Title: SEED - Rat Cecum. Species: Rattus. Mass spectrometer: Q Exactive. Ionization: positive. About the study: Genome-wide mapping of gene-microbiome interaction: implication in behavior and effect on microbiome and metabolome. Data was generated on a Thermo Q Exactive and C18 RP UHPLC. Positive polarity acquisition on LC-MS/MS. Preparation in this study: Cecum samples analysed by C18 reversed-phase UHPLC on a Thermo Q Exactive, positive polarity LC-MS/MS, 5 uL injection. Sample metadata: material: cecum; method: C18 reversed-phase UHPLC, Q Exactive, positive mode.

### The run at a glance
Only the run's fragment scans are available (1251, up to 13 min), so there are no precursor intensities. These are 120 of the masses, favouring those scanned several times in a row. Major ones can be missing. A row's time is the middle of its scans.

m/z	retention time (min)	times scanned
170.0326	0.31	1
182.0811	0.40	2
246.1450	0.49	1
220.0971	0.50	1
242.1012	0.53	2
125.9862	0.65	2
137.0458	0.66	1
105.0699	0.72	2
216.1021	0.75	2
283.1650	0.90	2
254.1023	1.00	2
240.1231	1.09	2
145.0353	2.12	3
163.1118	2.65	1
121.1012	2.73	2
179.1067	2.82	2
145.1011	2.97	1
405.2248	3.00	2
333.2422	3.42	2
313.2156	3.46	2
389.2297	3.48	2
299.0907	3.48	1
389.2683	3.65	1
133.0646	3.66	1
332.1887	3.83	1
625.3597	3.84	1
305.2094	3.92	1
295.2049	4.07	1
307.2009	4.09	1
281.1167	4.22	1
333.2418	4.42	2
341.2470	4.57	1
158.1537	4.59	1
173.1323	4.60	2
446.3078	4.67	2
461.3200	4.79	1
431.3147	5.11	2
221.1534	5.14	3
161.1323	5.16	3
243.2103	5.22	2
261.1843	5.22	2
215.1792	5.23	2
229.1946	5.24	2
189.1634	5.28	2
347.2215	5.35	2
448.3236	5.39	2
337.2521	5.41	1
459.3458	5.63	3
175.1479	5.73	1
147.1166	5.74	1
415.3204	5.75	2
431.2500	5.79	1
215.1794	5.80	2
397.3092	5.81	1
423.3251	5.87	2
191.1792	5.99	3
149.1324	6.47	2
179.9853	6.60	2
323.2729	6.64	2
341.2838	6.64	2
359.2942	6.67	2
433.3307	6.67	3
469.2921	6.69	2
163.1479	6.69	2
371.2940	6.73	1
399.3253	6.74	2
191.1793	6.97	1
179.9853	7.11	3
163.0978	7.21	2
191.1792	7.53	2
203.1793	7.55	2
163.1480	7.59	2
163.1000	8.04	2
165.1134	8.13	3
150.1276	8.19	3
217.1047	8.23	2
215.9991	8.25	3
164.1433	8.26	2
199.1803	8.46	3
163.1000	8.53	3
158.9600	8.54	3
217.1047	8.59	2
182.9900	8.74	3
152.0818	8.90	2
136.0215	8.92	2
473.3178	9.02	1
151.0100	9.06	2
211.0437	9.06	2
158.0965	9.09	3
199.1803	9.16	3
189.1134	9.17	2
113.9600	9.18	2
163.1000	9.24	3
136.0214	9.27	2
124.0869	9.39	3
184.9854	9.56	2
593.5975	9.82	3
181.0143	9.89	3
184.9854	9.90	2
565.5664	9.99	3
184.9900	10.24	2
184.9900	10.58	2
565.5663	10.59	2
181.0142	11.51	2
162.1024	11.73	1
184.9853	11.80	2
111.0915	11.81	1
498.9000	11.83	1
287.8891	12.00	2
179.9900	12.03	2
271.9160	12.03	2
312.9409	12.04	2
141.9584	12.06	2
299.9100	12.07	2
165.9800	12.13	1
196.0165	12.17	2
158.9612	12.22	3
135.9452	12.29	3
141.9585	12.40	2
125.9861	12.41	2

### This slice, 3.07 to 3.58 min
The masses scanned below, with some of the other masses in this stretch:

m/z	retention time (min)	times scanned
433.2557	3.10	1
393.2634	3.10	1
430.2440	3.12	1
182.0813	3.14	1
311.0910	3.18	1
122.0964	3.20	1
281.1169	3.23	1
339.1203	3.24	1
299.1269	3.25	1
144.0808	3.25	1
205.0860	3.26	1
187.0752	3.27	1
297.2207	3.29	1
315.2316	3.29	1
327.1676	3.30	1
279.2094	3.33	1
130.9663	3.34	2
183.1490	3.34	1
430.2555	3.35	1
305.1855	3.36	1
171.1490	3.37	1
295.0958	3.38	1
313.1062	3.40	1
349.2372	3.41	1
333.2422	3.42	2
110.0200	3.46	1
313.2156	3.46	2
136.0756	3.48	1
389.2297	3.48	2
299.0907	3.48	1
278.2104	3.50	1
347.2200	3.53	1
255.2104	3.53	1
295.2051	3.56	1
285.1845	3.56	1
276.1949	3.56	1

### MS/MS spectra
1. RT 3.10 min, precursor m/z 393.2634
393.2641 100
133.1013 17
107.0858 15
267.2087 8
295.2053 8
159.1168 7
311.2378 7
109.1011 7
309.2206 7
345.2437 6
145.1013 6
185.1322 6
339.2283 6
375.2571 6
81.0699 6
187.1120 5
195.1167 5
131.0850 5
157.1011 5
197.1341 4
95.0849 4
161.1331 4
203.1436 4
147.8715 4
Best ion formula, uncertain: C23H37O5+.
Peak formulas, by exact mass: 393.2641: precursor; 311.2378: C22H31O+; 309.2206: C22H29O+; 295.2053: C21H27O+; 203.1436: C14H19O+ loss of C9H18O4; 195.1167: C15H15+; 187.1120: C13H15O+; 185.1322: C14H17+; 161.1331: C12H17+; 159.1168: C12H15+; 157.1011: C12H13+; 145.1013: C11H13+; 133.1013: C10H13+; 131.0850: C10H11+; 109.1011: C8H13+; 107.0858: C8H11+; 95.0849: C7H11+; 81.0699: C6H9+

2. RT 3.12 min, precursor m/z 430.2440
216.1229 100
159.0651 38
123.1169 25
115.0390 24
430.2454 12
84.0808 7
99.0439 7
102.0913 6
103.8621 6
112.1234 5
[M+H]+ of C21H35NO8, probably COC(=O)CCC(=O)OCCN1C(C)(C)CC(OC(=O)CCC(=O)OC)CC1(C)C.
Peak formulas, by exact mass: 430.2454: precursor; 216.1229: C10H18NO4+; 159.0651: C7H11O4+ (*CCOC(=O)CCC(=O)OC); 123.1169: C9H15+; 115.0390: C5H7O3+ (*C(=O)CCC(=O)OC); 102.0913: C5H12NO+; 99.0439: C5H7O2+; 84.0808: C5H10N+ tetrahydropyridinium (piperidine type)
Candidates for C21H35NO8 [M+H]+, with the chance of each: COC(=O)CCC(=O)OCCN1C(C)(C)CC(OC(=O)CCC(=O)OC)CC1(C)C 0.77; none of these 0.23

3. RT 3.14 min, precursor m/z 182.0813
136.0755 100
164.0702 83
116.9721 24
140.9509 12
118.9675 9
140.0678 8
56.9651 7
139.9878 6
C9H12NO3+; most likely C9H11NO3 as [M+H]+. No structure assigned.
Peak formulas, by exact mass: 164.0702: C9H10NO2+ loss of H2O; 136.0755: C8H10NO+ loss of CH2O2
Candidates for C9H11NO3 [M+H]+, with the chance of each: Tyrosine, NC(Cc1ccc(O)cc1)C(=O)O 0.13; none of these 0.87

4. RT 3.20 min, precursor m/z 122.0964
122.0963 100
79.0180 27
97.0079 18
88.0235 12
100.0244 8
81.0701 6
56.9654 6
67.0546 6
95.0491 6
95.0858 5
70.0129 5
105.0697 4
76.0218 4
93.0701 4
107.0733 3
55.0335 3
C8H12N+; most likely C8H11N as [M+H]+. No structure assigned.

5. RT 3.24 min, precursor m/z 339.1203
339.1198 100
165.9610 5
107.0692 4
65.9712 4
Composition C18H20NaO5+; not identified further. This ion alone may not settle the call.

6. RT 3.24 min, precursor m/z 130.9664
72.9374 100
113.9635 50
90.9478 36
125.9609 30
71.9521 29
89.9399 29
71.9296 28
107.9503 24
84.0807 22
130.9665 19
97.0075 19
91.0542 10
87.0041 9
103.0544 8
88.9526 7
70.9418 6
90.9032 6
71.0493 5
Likely inorganic or metal-containing ion.

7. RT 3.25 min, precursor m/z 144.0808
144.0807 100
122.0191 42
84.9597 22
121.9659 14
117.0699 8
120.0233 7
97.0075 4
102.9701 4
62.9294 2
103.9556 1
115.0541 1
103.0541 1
Composition C10H10N+; not identified further. May be an in-source fragment.

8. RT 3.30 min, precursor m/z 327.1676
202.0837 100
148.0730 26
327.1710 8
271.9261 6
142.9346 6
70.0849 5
C17H24N2NaO3+; most likely C17H24N2O3 as [M+Na]+. No structure assigned.
Peak formulas, by exact mass: 327.1710: precursor; 202.0837: C10H13NNaO2+ loss of C7H11NO; 148.0730: C7H11NNaO+ loss of C10H13NO2

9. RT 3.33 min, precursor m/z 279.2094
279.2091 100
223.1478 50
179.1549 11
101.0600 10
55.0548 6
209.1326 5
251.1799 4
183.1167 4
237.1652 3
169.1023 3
Precursor loses C4H8 to 223.1478. Fragments with one fitting formula: 55.0548 C4H7+. Ranked ion formulas (unconfirmed): C21H27+, score 0.17.

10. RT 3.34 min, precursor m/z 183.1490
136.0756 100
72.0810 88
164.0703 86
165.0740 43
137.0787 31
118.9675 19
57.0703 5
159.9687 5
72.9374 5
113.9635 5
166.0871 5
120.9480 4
Composition C10H19N2O+; not identified further. Much of the strong signal is not assigned to this ion.

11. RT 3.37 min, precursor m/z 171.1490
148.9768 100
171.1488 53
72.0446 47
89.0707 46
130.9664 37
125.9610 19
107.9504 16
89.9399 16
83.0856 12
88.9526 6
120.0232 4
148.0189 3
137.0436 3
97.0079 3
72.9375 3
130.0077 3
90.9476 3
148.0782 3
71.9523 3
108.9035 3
Best ion formula, uncertain: C9H19N2O+.

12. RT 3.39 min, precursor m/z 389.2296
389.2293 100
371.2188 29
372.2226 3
[M+Na]+ of C21H34O5; best candidate, uncertain: Arbaprostil, CCCCCC(C)(O)C=CC1C(O)CC(=O)C1CC=CCCCC(=O)O.
Peak formulas, by exact mass: 389.2293: precursor; 371.2188: C21H32NaO4+ loss of H2O
Candidates for C21H34O5 [M+Na]+, with the chance of each: Arbaprostil, CCCCCC(C)(O)C=CC1C(O)CC(=O)C1CC=CCCCC(=O)O 0.65; Prostaglandin E2 methyl ester, CCCCCC(O)C=CC1C(O)CC(=O)C1CC=CCCCC(=O)OC 0.04; CCCCCC(O)C=CC1C(CCCCCCC(=O)O)=C(C=O)CC1O 0.03; none of these 0.28

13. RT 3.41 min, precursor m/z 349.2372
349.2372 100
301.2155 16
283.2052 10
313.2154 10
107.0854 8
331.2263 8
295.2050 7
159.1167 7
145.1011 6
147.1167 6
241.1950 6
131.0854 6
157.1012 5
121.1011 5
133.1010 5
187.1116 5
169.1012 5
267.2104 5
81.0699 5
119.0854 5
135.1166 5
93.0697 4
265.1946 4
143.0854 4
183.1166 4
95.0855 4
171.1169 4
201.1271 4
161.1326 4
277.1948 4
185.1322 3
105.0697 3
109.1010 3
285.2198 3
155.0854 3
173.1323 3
[M+H]+ of C21H32O4; best candidate, uncertain: Alfadolone, CC12CC(=O)C3C(CCC4CC(O)CCC43C)C1CCC2C(=O)CO. Likely class: Steroids and steroid derivatives.
Peak formulas, by exact mass: 349.2372: precursor; 331.2263: C21H31O3+ loss of H2O; 313.2154: C21H29O2+ loss of 2 H2O; 301.2155: C20H29O2+ loss of CH4O2; 295.2050: C21H27O+ loss of 3 H2O; 283.2052: C20H27O+; 277.1948: C21H25+; 267.2104: C20H27+; 265.1946: C20H25+; 241.1950: C18H25+ loss of C3H8O4; 201.1271: C14H17O+ loss of C7H16O3; 187.1116: C13H15O+ loss of C8H18O3; 185.1322: C14H17+ loss of C7H16O4; 183.1166: C14H15+; 173.1323: C13H17+ loss of C8H16O4; 171.1169: C13H15+ loss of C8H18O4; 169.1012: C13H13+; 161.1326: C12H17+ loss of C9H16O4; 159.1167: C12H15+ loss of C9H18O4; 157.1012: C12H13+ loss of C9H20O4; 155.0854: C12H11+; 147.1167: C11H15+; 145.1011: C11H13+; 143.0854: C11H11+; 135.1166: C10H15+; 133.1010: C10H13+; 131.0854: C10H11+; 121.1011: C9H13+; 119.0854: C9H11+; 109.1010: C8H13+; 107.0854: C8H11+; 105.0697: C8H9+; 95.0855: C7H11+; 93.0697: C7H9+; 81.0699: C6H9+
Candidates for C21H32O4 [M+H]+, with the chance of each: Alfadolone, CC12CC(=O)C3C(CCC4CC(O)CCC43C)C1CCC2C(=O)CO 0.61; CC(=O)C1(O)CCC2C3CCC4CC(O)CCC4(C)C3C(=O)CC21C 0.07; CC12CCCCC1CCC1C2C2CC3(C(O)O2)C(C(=O)CO)CCC13 0.05; CC12CCC(O)CC1CCC1C2C(=O)CC2(C)C1CCC(=O)C2(C)O 0.04; none of these 0.23

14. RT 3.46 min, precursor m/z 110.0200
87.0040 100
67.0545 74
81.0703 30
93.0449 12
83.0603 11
Likely inorganic or metal-containing ion. This scan alone may not settle the call.

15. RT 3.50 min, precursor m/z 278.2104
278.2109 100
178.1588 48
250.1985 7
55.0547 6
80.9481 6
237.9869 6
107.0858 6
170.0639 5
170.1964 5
Fragments with one fitting formula: 107.0858 C8H11+, 55.0547 C4H7+. Ranked ion formulas (unconfirmed): C17H28NO2+, score 0.47.

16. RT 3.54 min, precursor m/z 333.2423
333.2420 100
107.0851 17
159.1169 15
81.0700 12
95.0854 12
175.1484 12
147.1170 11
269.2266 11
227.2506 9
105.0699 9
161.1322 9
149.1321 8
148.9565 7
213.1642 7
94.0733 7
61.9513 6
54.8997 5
C21H33O3+; most likely C21H32O3 as [M+H]+. No structure assigned.
Peak formulas, by exact mass: 333.2420: precursor; 269.2266: C20H29+ loss of CH2O2 + H2O; 213.1642: C16H21+ loss of C5H12O3; 175.1484: C13H19+ loss of C8H14O3; 161.1322: C12H17+ loss of C9H16O3; 159.1169: C12H15+ loss of C9H18O3; 149.1321: C11H17+ loss of C10H16O3; 147.1170: C11H15+ loss of C10H18O3; 107.0851: C8H11+; 105.0699: C8H9+; 95.0854: C7H11+; 81.0700: C6H9+
Candidates for C21H32O3 [M+H]+, with the chance of each: 5beta-dihydrodeoxycorticosterone, CC12CCC(=O)CC1CCC1C2CCC2(C)C(C(=O)CO)CCC12 0.29; CC1OC(=O)C23CCC4C(CCC5CC(O)CCC54C)C2CCC13 0.07; CC12CCC3C(CCC4CC(OC=O)CCC43C)C1CCC2C=O (in silico) 0.03; none of these 0.61

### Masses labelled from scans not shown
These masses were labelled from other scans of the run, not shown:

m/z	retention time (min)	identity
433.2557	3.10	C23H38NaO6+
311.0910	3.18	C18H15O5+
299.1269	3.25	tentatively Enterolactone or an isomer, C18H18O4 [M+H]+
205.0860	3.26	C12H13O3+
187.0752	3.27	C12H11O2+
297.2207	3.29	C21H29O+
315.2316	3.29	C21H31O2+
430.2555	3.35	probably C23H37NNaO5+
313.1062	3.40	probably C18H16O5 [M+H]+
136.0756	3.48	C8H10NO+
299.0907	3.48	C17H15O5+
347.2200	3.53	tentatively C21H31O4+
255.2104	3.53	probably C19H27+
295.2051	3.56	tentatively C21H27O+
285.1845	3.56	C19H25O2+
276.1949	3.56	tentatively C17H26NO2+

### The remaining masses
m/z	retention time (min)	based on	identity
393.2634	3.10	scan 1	tentatively C23H37O5+
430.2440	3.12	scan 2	likely COC(=O)CCC(=O)OCCN1C(C)(C)CC(OC(=O)CCC(=O)OC)CC1(C)C, C21H35NO8 [M+H]+, usually a lab contaminant
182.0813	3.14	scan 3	probably C9H11NO3 [M+H]+
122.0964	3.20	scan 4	probably C8H11N [M+H]+
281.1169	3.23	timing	probably [M+H-H2O]+ of the molecule that gives 299.1269 (tentatively Enterolactone or an isomer)
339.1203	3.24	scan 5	probably C18H20NaO5+
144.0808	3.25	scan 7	probably C10H10N+
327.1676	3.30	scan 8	probably C17H24N2O3 [M+Na]+
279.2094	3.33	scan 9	not assigned
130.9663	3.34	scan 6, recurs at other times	probably an inorganic or metal-containing ion (perhaps background, or a peak's tail)
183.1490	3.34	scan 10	probably C10H19N2O+ (the spectrum may be mixed)
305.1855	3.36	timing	probably [M+H]+ of the molecule that gives 327.1676 (C17H24N2O3)
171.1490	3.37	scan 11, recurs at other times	tentatively C9H19N2O+ (perhaps background, or a peak's tail)
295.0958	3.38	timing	probably [M+H-H2O]+ of the molecule that gives 313.1062 (C18H16O5)
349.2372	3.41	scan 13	tentatively Alfadolone, C21H32O4 [M+H]+
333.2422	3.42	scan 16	probably C21H32O3 [M+H]+
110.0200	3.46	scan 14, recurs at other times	probably an inorganic or metal-containing ion (perhaps background, or a peak's tail)
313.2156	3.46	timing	probably [M+H-2H2O]+ of the molecule that gives 349.2372 (tentatively Alfadolone)
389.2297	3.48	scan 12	tentatively Arbaprostil, C21H34O5 [M+Na]+
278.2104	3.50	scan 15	not assigned

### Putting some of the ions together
- At 3.25 min, 2 masses probably come from one molecule, tentatively Enterolactone or an isomer (C18H18O4): 299.1269 [M+H]+ and 281.1169 [M+H-H2O]+.
- At 3.30 min, 2 masses probably come from one molecule, C17H24N2O3: 327.1676 [M+Na]+ and 305.1855 [M+H]+.
- At 3.40 min, 2 masses probably come from one molecule, C18H16O5: 313.1062 [M+H]+ and 295.0958 [M+H-H2O]+.
- At 3.41 min, 2 masses probably come from one molecule, tentatively Alfadolone (C21H32O4): 349.2372 [M+H]+ and 313.2156 [M+H-2H2O]+.